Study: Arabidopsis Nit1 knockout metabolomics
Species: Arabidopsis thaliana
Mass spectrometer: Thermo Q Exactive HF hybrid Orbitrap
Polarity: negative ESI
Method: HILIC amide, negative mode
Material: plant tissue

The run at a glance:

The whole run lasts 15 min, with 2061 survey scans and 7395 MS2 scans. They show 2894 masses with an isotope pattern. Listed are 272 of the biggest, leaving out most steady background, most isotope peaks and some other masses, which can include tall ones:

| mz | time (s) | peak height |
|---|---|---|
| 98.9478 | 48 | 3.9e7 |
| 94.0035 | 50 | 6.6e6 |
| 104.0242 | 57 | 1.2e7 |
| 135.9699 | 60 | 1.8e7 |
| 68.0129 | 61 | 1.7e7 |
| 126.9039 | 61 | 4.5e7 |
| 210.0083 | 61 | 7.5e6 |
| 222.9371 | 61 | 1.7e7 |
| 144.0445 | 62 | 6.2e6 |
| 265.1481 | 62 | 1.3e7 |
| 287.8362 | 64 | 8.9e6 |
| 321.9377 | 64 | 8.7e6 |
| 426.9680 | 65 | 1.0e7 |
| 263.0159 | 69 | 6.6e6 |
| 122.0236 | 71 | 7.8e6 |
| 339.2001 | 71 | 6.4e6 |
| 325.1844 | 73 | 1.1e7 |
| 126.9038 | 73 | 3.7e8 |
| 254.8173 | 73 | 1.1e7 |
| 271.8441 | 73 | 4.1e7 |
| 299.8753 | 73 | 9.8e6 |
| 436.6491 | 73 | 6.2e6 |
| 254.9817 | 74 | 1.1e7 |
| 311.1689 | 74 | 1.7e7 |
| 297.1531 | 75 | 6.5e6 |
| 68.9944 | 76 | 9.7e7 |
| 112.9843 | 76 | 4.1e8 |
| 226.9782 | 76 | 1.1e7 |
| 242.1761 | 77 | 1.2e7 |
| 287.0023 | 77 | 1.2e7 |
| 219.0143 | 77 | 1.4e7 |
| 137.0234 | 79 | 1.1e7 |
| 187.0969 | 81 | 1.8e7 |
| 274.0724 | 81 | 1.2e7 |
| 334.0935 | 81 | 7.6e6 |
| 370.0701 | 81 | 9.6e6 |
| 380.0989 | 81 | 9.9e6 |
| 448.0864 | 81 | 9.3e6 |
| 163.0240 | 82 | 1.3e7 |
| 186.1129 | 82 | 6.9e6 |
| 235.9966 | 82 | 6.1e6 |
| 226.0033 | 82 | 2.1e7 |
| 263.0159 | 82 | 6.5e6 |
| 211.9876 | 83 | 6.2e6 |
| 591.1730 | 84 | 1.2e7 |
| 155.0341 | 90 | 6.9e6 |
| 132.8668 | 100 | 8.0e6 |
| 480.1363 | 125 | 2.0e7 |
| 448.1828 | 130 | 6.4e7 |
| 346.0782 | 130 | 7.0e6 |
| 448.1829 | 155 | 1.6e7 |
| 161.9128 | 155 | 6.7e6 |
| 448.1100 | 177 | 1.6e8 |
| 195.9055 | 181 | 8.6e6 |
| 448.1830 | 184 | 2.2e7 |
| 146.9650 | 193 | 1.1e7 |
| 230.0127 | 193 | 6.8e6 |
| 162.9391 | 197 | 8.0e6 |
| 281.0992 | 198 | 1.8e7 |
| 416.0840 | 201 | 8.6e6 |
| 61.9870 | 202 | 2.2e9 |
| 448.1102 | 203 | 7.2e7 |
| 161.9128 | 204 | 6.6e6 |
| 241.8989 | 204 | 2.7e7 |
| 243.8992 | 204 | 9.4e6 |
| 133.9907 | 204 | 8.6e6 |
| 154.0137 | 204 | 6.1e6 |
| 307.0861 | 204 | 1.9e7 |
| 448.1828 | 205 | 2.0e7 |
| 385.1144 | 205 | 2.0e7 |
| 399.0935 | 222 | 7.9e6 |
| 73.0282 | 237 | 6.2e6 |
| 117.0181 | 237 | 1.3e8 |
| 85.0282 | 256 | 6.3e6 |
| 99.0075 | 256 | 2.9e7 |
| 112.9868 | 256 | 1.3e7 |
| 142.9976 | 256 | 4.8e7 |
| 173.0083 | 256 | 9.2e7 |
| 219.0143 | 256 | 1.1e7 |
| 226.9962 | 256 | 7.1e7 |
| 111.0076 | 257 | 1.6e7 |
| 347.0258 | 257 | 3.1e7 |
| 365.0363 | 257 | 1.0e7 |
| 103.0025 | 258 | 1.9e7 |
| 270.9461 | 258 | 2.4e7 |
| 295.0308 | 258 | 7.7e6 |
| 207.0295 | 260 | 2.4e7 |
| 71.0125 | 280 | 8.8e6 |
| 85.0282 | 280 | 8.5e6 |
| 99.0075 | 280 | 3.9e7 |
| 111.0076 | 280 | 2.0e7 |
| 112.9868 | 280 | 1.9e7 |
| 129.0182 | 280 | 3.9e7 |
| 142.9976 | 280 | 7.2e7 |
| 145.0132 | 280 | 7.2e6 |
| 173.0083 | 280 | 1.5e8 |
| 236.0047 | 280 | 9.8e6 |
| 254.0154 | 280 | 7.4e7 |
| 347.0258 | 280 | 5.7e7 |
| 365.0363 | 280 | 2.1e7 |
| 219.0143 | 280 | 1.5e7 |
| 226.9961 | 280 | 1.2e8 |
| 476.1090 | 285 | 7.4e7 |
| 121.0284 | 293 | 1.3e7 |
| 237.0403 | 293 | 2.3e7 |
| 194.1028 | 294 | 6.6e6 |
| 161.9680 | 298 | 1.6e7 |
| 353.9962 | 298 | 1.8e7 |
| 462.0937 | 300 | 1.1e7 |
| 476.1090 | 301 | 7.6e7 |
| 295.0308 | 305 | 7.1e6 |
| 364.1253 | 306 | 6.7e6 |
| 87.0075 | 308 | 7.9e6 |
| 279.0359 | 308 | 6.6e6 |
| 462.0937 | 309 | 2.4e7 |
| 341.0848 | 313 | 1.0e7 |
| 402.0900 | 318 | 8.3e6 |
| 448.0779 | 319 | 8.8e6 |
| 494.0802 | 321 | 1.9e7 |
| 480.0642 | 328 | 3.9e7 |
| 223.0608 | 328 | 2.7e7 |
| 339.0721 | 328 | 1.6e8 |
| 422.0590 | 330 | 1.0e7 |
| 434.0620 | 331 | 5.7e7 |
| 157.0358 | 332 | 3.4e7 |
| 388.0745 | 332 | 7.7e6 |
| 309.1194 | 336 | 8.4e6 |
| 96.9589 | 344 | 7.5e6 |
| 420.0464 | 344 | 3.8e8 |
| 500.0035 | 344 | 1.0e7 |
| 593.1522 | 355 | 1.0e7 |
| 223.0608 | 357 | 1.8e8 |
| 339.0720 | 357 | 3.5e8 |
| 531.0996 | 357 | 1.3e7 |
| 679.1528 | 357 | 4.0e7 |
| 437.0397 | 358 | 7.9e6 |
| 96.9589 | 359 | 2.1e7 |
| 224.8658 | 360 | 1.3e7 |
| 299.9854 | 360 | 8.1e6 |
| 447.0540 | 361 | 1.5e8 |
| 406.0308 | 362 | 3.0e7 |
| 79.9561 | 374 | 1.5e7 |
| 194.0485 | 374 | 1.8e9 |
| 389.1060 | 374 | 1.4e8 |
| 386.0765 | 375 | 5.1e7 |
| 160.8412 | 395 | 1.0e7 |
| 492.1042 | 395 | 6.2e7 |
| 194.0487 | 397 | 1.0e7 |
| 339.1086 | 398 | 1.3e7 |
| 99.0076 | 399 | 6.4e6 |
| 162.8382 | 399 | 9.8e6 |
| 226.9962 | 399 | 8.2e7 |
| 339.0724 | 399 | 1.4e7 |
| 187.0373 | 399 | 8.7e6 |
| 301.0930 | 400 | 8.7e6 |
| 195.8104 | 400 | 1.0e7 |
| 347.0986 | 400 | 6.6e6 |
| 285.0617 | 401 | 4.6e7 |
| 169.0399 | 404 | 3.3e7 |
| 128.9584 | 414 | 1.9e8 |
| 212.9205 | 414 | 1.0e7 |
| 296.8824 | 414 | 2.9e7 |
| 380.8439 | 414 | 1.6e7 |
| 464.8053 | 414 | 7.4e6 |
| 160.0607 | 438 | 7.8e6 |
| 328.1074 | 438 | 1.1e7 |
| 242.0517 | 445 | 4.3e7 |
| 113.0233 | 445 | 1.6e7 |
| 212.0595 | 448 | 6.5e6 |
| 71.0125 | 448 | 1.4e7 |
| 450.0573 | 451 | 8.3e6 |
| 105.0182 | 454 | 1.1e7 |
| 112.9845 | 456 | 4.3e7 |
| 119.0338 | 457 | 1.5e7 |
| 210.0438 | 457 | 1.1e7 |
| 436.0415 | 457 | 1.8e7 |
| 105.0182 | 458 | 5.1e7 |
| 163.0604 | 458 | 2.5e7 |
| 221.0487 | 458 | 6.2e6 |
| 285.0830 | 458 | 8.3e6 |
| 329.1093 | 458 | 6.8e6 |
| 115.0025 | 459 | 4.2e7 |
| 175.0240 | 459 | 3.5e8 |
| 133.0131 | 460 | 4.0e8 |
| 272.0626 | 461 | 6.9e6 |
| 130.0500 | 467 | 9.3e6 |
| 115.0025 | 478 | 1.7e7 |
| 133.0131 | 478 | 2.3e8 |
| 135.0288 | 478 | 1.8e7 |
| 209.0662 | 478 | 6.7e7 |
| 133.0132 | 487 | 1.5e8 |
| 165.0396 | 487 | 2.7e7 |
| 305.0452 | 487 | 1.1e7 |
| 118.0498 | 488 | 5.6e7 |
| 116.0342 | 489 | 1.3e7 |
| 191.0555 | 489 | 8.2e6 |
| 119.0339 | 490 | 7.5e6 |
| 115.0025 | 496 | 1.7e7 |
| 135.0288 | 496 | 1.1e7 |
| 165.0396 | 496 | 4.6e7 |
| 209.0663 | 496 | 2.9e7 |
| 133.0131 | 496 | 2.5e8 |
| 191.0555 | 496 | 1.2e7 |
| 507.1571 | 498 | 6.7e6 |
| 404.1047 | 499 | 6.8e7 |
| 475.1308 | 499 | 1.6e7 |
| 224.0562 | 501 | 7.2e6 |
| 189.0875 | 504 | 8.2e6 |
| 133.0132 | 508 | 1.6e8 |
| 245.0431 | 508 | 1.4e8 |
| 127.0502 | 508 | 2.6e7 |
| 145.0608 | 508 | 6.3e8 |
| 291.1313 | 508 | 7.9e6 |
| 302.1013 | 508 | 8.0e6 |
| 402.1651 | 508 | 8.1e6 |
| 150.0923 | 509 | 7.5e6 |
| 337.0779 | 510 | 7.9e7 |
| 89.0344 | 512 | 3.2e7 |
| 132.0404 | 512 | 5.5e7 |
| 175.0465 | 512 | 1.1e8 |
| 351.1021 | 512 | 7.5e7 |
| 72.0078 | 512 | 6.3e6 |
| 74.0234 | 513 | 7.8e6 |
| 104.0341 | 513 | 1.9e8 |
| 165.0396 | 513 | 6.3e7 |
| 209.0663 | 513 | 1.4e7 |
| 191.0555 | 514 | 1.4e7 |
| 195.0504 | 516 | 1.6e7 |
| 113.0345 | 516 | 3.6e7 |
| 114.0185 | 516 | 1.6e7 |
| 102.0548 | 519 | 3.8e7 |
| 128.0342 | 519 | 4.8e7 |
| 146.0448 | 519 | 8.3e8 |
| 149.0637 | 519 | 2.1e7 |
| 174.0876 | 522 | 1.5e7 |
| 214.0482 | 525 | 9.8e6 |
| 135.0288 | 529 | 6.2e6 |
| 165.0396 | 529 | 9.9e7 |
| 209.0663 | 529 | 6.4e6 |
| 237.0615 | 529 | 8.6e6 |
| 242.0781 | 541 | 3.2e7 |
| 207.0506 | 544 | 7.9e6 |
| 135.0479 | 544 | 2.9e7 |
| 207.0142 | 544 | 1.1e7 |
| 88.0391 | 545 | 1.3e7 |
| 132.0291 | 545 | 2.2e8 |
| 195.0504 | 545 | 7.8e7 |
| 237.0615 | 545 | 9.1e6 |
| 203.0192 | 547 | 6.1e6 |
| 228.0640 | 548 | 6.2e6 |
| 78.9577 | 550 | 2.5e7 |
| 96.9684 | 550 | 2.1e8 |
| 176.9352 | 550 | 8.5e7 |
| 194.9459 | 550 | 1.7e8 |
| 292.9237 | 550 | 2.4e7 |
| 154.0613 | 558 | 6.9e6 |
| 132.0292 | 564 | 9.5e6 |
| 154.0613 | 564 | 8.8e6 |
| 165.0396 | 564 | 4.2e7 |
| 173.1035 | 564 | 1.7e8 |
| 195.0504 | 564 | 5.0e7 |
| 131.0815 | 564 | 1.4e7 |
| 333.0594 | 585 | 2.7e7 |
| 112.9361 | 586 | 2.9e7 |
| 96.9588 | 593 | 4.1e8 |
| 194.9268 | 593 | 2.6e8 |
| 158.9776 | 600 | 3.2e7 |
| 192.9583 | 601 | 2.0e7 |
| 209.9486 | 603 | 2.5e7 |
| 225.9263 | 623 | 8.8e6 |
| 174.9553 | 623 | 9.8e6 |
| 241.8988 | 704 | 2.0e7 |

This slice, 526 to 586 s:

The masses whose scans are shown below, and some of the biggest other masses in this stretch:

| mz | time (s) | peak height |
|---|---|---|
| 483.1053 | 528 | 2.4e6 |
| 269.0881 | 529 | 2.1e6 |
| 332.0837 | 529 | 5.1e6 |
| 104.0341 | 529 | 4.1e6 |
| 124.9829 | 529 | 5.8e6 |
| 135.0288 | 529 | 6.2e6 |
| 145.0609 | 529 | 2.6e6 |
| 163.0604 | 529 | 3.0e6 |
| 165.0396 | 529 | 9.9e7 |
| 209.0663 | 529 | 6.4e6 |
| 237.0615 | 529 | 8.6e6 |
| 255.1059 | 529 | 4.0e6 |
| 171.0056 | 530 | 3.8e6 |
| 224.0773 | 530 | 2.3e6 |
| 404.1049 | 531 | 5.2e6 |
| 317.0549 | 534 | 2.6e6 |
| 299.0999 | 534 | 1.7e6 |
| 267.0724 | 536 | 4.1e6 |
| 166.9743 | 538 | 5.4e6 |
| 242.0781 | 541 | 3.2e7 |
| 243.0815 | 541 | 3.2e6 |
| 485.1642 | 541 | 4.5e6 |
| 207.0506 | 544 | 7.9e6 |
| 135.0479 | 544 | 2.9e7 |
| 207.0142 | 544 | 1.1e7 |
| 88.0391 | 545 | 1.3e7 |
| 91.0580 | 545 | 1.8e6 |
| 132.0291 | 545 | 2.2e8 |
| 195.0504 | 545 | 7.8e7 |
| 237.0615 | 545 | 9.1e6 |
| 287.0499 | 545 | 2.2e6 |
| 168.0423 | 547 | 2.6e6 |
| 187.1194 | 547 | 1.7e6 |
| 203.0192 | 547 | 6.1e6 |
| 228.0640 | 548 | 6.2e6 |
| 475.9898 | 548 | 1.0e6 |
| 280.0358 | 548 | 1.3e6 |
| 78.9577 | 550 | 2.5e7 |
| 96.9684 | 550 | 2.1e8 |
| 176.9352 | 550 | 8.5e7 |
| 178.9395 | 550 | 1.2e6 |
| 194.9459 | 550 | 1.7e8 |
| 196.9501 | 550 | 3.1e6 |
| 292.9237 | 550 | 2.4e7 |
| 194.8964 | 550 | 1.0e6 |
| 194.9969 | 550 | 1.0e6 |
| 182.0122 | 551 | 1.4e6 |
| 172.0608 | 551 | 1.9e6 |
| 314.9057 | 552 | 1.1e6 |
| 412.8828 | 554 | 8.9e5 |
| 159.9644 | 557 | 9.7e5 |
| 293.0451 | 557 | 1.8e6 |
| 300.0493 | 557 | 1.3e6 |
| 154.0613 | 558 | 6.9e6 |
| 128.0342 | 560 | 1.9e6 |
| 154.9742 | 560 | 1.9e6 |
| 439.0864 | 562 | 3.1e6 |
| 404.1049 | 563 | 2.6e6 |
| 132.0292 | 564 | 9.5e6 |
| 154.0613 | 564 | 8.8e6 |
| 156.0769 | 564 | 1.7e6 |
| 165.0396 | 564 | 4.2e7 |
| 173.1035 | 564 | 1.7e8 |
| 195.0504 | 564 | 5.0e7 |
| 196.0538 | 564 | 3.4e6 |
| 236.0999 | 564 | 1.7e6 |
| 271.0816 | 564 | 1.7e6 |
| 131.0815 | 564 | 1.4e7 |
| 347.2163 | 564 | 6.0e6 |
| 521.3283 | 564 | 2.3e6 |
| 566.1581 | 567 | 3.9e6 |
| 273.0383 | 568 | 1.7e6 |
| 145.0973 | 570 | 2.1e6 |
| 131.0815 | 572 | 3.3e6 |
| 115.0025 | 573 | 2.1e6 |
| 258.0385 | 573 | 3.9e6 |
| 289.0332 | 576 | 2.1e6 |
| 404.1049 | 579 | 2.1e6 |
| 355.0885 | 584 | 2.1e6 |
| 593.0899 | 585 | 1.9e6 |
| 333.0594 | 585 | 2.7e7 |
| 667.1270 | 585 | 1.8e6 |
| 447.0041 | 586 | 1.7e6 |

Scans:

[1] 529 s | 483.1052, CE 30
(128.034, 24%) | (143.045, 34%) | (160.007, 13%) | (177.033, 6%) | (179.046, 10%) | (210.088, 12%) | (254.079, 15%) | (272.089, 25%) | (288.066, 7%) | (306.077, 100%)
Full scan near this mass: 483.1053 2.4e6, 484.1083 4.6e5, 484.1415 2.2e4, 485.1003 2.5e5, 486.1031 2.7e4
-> Tentative composition C16H27N4O7S3-.
Peaks: 179.046 C8H7N2O3- | 160.007 C5H6NO3S- | 143.045 C5H7N2O3- | 128.034 C5H6NO3-
Possible structures for C16H28N4O7S3 [M-H]- (probability): 0.49 Sulforaphane-glutathione, C[S+]([O-])CCCCN=C(S)SCC(NC(=O)CCC(N)C(=O)O)C(=O)NCC(=O)O | 0.51 none of these

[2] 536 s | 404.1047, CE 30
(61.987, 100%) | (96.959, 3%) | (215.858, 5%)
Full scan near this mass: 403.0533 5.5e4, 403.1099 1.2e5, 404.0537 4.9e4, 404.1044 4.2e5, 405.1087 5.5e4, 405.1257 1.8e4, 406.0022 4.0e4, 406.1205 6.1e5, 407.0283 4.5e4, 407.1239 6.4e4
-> Formula candidates: C16H24NO7P2- 0.34.

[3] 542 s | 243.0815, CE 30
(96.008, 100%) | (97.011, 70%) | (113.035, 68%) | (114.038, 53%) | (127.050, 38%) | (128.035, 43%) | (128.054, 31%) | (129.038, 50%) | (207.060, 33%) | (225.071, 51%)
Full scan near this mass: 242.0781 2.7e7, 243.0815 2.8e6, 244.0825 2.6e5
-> Ion formula C9H12N3O5-; adduct and structure open. The selected precursor is its M+1 isotope peak.

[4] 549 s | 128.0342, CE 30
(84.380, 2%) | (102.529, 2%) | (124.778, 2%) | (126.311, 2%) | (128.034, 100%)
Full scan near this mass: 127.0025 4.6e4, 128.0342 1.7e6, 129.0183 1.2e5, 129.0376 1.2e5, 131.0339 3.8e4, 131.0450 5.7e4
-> Ion formula C5H6NO3-; adduct and structure open. This scan alone may not settle the call.

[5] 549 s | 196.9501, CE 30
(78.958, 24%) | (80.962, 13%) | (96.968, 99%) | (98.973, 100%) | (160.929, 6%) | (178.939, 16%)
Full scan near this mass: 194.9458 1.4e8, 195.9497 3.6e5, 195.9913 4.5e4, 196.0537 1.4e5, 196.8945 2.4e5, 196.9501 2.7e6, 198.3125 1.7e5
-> Reads as inorganic or metal-containing ion.

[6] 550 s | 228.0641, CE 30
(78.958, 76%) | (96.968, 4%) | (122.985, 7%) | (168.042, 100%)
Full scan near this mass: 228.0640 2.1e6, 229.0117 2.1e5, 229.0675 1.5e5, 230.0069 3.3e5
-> [M+HCOO]- of C5H14NO4P, probably Phosphocholine, C[N+](C)(C)CCOP(=O)([O-])O.
Peaks: 168.042 C4H11NO4P- (*[N+](C)(C)CCOP(=O)([O-])O) | 122.985 C2H4O4P- (C4H11NO2 lost) | 78.958 O3P- metaphosphate
Possible structures (probability): 0.88 Phosphocholine, C[N+](C)(C)CCOP(=O)([O-])O as [M+HCOO]- | 0.03 Demanyl phosphate, CN(C)CCOP(=O)(O)O as [M+CH3COO]- | 0.09 none of these

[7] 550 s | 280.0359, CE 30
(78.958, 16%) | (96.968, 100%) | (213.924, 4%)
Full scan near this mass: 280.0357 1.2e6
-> Reads as inorganic or metal-containing ion. This scan alone may not settle the call.

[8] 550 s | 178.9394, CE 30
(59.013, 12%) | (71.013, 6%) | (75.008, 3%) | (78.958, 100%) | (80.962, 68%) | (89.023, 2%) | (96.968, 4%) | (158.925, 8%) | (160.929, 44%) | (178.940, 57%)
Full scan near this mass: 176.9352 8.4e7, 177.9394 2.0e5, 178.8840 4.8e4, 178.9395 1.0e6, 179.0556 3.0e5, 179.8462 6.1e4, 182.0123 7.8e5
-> Reads as inorganic or metal-containing ion.

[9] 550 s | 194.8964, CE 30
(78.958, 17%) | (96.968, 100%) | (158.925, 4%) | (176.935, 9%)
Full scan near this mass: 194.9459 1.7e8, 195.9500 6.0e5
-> Reads as inorganic or metal-containing ion. The spectrum may be mixed.

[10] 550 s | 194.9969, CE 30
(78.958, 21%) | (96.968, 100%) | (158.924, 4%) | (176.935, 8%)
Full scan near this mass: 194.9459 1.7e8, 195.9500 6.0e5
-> Reads as inorganic or metal-containing ion. The spectrum may be mixed.

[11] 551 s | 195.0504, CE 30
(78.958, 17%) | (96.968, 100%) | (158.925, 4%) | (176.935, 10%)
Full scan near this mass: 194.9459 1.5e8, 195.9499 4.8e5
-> Tentative composition C6H11O7-. Some main peaks are unassigned, so the spectrum may be mixed. The spectrum may be mixed.

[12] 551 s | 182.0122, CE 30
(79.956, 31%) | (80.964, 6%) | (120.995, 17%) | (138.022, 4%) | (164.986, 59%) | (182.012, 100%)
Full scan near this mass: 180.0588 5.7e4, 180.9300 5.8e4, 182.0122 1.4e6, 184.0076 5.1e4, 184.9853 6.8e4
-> Reads as inorganic or metal-containing ion.

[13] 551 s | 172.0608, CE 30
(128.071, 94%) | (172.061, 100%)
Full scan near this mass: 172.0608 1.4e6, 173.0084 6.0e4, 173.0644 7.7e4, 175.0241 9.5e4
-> Ion C7H10NO4-, likely [M-H]- of C7H11NO4; structure open. Class: Carboxylic acids and derivatives.
Peaks: 172.061 precursor | 128.071 C6H10NO2- (CO2 lost)
Possible structures for C7H11NO4 [M-H]- (probability): 0.07 3-methylpyrrolidine-2,5-dicarboxylic acid, CC1CC(C(=O)O)NC1C(=O)O | 0.04 2,6-Piperidinedicarboxylic acid, O=C(O)C1CCCC(C(=O)O)N1 | 0.89 none of these

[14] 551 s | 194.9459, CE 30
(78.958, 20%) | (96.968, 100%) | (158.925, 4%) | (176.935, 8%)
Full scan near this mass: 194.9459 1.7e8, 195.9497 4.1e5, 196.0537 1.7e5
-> Reads as inorganic or metal-containing ion.

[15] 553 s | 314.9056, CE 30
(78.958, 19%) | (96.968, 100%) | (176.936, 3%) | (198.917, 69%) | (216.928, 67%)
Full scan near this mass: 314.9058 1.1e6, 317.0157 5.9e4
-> Reads as inorganic or metal-containing ion.

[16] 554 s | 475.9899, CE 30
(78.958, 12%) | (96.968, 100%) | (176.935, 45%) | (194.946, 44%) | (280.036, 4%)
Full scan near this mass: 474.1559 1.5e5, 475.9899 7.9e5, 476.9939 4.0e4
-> Reads as inorganic or metal-containing ion.

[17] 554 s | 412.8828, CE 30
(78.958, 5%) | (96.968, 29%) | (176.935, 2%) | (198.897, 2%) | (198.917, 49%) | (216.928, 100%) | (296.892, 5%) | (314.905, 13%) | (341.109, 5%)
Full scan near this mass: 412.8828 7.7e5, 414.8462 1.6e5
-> Reads as inorganic or metal-containing ion.

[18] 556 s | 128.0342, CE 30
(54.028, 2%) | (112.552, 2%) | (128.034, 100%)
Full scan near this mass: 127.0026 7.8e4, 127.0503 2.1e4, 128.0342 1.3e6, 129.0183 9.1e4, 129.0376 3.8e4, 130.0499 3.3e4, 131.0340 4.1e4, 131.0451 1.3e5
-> Ion formula C5H6NO3-; adduct and structure open. This scan alone may not settle the call.

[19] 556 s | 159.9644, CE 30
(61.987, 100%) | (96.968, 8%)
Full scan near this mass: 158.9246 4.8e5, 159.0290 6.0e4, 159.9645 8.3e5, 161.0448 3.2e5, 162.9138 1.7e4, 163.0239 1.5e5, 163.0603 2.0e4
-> Reads as salt cluster ion (H3NO7P-).

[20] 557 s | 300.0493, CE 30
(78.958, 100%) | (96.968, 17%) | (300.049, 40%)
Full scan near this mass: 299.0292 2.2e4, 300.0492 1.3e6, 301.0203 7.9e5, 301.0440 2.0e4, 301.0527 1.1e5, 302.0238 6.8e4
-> Tentatively N-Acetyl-D-Glucosamine 6-Phosphate, CC(=O)NC1C(O)OC(COP(=O)(O)O)C(O)C1O (C8H16NO9P, [M-H]-).
Peaks: 300.049 precursor | 96.968 H2O4P- | 78.958 O3P-
Possible structures for C8H16NO9P [M-H]- (probability): 0.60 N-Acetyl-D-Glucosamine 6-Phosphate, CC(=O)NC1C(O)OC(COP(=O)(O)O)C(O)C1O | 0.07 CC(=O)NC(C=O)C(O)C(O)C(O)COP(=O)(O)O | 0.33 none of these

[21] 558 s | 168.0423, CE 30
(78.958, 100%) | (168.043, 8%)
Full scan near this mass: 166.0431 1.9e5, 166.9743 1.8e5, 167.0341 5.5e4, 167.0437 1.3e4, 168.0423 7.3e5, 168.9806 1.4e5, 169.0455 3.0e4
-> Elutes with scan 6, which has this ion among its fragments, so it may be a piece broken off in the ion source. Going by this scan only: Ion C4H11NO4P-, likely [M-H]- of C4H12NO4P; structure open. This scan alone may not settle the call.
Peaks: 168.043 precursor | 78.958 O3P- (C4H11NO lost)
Possible structures for C4H12NO4P [M-H]- (probability): 0.10 Demanyl phosphate, CN(C)CCOP(=O)(O)O | 0.05 3-aminobutan-2-yl dihydrogen phosphate, CC(N)C(C)OP(=O)(O)O | 0.85 none of these

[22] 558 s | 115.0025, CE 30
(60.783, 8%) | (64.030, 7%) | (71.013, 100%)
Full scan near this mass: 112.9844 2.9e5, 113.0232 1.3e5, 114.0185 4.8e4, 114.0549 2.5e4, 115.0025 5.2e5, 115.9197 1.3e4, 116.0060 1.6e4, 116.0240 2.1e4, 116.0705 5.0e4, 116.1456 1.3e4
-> Ion C4H3O4-, likely [M-H]- of C4H4O4; structure open. This scan alone may not settle the call.
Peaks: 71.013 C3H3O2- (CO2 lost)

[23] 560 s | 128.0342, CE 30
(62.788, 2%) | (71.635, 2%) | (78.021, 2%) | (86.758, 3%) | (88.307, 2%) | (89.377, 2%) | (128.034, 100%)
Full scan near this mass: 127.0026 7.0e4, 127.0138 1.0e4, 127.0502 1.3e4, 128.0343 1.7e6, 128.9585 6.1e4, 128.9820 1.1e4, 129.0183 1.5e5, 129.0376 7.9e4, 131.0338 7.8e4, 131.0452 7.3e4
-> Ion formula C5H6NO3-; adduct and structure open. This scan alone may not settle the call.

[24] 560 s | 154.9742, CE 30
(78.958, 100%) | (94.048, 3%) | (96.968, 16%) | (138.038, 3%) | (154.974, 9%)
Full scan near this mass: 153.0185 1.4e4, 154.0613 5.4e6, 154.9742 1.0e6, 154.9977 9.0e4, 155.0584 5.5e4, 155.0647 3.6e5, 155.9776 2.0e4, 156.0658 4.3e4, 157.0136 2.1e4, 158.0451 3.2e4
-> [M-H]- of C2H5O6P, probably 2-Phosphoglycolic Acid, O=C(O)COP(=O)(O)O. Class: Organic phosphoric acids and derivatives.
Peaks: 154.974 precursor | 96.968 H2O4P- dihydrogen phosphate | 78.958 O3P- metaphosphate
Possible structures for C2H5O6P [M-H]- (probability): 0.82 2-Phosphoglycolic Acid, O=C(O)COP(=O)(O)O | 0.18 none of these

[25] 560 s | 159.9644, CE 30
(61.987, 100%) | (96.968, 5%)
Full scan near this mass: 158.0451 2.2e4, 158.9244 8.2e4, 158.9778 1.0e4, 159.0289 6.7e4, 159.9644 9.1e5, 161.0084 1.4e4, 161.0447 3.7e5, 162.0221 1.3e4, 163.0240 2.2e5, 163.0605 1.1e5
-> Reads as salt cluster ion (H3NO7P-). This scan alone may not settle the call.

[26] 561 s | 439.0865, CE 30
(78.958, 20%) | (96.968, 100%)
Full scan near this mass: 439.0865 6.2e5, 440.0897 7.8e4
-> Tentative composition C12H24O15P-.
Peaks: 96.968 H2O4P- | 78.958 O3P-

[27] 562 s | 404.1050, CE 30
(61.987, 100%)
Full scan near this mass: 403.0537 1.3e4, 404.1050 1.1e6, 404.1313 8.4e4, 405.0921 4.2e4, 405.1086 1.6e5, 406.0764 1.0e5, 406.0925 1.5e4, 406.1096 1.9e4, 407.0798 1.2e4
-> Unassigned.

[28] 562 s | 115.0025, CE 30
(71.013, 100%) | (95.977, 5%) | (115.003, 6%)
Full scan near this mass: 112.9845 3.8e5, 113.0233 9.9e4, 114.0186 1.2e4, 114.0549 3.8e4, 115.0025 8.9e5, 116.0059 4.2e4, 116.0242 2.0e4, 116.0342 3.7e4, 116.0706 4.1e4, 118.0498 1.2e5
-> Ion C4H3O4-, likely [M-H]- of C4H4O4; structure open. This scan alone may not settle the call.
Peaks: 115.003 precursor | 71.013 C3H3O2- (CO2 lost)
Possible structures for C4H4O4 [M-H]- (probability): 0.31 Fumaric acid, O=C(O)C=CC(=O)O | 0.05 2-oxooxetane-3-carboxylic acid, O=C(O)C1COC1=O | 0.03 3-hydroxy-4-oxobut-2-enoic acid, O=CC(O)=CC(=O)O | 0.61 none of these

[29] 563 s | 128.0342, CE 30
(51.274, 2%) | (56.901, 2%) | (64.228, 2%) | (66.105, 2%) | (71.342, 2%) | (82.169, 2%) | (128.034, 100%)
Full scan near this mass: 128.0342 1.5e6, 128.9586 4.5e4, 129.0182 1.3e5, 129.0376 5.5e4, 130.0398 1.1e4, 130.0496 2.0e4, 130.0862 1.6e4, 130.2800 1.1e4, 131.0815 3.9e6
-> Tentative composition C5H6NO3-. This scan alone may not settle the call.

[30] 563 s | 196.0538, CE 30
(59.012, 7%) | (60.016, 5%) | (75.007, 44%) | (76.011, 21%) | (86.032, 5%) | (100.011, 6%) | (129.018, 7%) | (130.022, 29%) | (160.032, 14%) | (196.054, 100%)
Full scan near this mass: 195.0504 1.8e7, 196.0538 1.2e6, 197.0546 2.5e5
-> Ion formula C6H11O7-; adduct and structure open. The selected precursor is its M+1 isotope peak.

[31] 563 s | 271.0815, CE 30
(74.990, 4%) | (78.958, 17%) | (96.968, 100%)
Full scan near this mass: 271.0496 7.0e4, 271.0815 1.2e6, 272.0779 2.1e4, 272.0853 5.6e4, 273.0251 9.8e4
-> Formula candidates: C6H16N4O6P- 0.29.

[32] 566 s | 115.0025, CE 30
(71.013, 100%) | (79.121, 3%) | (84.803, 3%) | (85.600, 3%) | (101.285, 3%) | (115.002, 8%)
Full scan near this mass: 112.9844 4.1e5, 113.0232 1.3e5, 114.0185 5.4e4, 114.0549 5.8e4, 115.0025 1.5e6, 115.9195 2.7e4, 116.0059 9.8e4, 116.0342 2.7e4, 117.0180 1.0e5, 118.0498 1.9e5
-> Ion C4H3O4-, likely [M-H]- of C4H4O4; structure open. This scan alone may not settle the call.
Peaks: 115.002 precursor | 71.013 C3H3O2- (CO2 lost)
Possible structures for C4H4O4 [M-H]- (probability): 0.33 Fumaric acid, O=C(O)C=CC(=O)O | 0.03 3-hydroxy-4-oxobut-2-enoic acid, O=CC(O)=CC(=O)O | 0.64 none of these

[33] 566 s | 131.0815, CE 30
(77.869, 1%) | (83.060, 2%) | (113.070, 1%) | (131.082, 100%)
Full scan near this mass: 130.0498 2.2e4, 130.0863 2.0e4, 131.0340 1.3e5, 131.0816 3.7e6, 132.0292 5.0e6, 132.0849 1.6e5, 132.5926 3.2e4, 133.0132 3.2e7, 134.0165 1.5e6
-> Ion formula C5H11N2O2-; adduct and structure open. Class: Carboxylic acids and derivatives.
Peaks: 131.082 precursor | 113.070 C5H9N2O- (H2O lost) | 83.060 C4H7N2- (CH4O2 lost)

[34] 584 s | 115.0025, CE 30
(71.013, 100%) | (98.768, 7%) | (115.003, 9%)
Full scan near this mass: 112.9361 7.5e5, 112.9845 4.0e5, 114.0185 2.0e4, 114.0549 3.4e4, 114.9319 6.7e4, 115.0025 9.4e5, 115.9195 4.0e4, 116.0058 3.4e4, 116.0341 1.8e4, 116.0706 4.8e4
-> Ion C4H3O4-, likely [M-H]- of C4H4O4; structure open. This scan alone may not settle the call.
Peaks: 115.003 precursor | 71.013 C3H3O2- (CO2 lost)
Possible structures for C4H4O4 [M-H]- (probability): 0.28 Fumaric acid, O=C(O)C=CC(=O)O | 0.03 3-hydroxy-4-oxobut-2-enoic acid, O=CC(O)=CC(=O)O | 0.69 none of these

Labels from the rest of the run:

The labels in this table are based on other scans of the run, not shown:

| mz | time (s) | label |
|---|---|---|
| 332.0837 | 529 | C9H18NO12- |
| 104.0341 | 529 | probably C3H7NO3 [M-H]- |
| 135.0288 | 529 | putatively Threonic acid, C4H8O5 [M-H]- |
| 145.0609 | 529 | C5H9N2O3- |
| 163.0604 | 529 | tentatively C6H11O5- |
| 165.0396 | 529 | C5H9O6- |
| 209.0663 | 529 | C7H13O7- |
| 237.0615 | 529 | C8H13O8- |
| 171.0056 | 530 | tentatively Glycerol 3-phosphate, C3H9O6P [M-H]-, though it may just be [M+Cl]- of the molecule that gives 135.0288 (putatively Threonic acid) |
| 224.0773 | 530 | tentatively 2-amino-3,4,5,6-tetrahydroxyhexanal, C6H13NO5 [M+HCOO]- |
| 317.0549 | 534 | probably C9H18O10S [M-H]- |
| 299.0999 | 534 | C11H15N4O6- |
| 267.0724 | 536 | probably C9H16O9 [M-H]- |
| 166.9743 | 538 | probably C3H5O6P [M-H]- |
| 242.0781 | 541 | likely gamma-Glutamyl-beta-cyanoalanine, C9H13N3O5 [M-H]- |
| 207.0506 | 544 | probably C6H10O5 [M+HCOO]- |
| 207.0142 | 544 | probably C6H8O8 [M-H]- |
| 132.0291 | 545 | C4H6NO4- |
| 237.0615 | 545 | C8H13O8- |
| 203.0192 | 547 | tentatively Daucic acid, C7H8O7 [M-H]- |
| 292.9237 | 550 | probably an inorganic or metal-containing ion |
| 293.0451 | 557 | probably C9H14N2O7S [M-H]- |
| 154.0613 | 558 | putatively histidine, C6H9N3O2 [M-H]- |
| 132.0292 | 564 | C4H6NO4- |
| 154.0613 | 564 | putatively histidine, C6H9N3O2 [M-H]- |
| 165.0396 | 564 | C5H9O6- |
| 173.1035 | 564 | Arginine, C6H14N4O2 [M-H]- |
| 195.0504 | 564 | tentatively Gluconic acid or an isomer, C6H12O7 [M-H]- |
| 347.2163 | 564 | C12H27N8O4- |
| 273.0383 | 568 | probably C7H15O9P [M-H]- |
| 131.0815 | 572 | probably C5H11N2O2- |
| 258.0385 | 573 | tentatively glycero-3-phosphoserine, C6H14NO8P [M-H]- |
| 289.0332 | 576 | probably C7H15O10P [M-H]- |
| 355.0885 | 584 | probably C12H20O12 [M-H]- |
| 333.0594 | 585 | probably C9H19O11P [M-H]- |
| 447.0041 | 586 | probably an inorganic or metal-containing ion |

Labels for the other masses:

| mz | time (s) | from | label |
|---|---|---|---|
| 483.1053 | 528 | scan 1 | tentatively C16H27N4O7S3- |
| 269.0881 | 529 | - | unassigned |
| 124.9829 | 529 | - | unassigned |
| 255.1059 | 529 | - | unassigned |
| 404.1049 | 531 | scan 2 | unassigned |
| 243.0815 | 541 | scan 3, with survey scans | probably an isotope peak of 242.0781 |
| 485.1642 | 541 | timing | probably [2M-H]- of the molecule that gives 242.0781 (likely gamma-Glutamyl-beta-cyanoalanine) |
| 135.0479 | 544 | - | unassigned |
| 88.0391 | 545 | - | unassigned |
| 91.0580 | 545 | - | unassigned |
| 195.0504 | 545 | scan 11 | tentatively C6H11O7- (the spectrum may be mixed) |
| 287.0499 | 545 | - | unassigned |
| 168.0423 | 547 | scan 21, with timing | C4H11NO4P-, probably an in-source fragment of the molecule that gives 228.0640 (likely Phosphocholine) |
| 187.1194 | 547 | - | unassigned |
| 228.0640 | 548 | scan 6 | likely Phosphocholine, C5H14NO4P [M+HCOO]- |
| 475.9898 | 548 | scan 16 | probably an inorganic or metal-containing ion |
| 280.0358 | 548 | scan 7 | probably an inorganic or metal-containing ion |
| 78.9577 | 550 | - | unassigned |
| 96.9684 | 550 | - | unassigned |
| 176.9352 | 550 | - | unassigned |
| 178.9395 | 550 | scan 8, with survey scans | probably an isotope peak of 176.9352 |
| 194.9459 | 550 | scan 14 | probably an inorganic or metal-containing ion |
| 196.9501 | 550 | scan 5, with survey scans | probably an isotope peak of 194.9459 |
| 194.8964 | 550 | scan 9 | probably an inorganic or metal-containing ion |
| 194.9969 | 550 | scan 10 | probably an inorganic or metal-containing ion |
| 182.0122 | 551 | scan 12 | probably an inorganic or metal-containing ion |
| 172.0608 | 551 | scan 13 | probably C7H11NO4 [M-H]- |
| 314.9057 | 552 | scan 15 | probably an inorganic or metal-containing ion |
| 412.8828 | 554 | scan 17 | probably an inorganic or metal-containing ion |
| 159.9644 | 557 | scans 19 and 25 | probably a salt cluster ion |
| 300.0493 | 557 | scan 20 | tentatively N-Acetyl-D-Glucosamine 6-Phosphate, C8H16NO9P [M-H]- |
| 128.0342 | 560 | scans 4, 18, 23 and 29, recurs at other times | probably C5H6NO3- (perhaps background, or a peak's tail) |
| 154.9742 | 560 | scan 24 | likely 2-Phosphoglycolic Acid, C2H5O6P [M-H]- |
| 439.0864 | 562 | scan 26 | tentatively C12H24O15P- |
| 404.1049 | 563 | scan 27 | unassigned |
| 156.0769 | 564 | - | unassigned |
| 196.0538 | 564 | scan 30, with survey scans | probably an isotope peak of 195.0504 |
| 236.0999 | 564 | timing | probably [M+NO3]- of the molecule that gives 173.1035 (Arginine) |
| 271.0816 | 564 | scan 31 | unassigned |
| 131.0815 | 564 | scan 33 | C5H11N2O2- |
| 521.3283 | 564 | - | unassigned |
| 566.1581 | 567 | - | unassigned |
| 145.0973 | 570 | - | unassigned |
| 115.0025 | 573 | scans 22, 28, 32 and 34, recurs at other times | probably C4H4O4 [M-H]- (perhaps background, or a peak's tail) |
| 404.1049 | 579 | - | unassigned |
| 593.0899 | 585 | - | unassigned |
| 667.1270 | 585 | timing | probably [2M-H]- of the molecule that gives 333.0594 (C9H19O11P) |

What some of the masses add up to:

- At 541 s, 2 masses probably come from one molecule, likely gamma-Glutamyl-beta-cyanoalanine (C9H13N3O5): 242.0781 [M-H]- and 485.1642 [2M-H]-.
- At 548 s, 2 masses probably come from one molecule, likely Phosphocholine (C5H14NO4P): 228.0640 [M+HCOO]- and 168.0423 fragment.
- At 564 s, 2 masses probably come from one molecule, Arginine (C6H14N4O2): 173.1035 [M-H]- and 236.0999 [M+NO3]-.
- At 585 s, 2 masses probably come from one molecule, C9H19O11P: 333.0594 [M-H]- and 667.1270 [2M-H]-.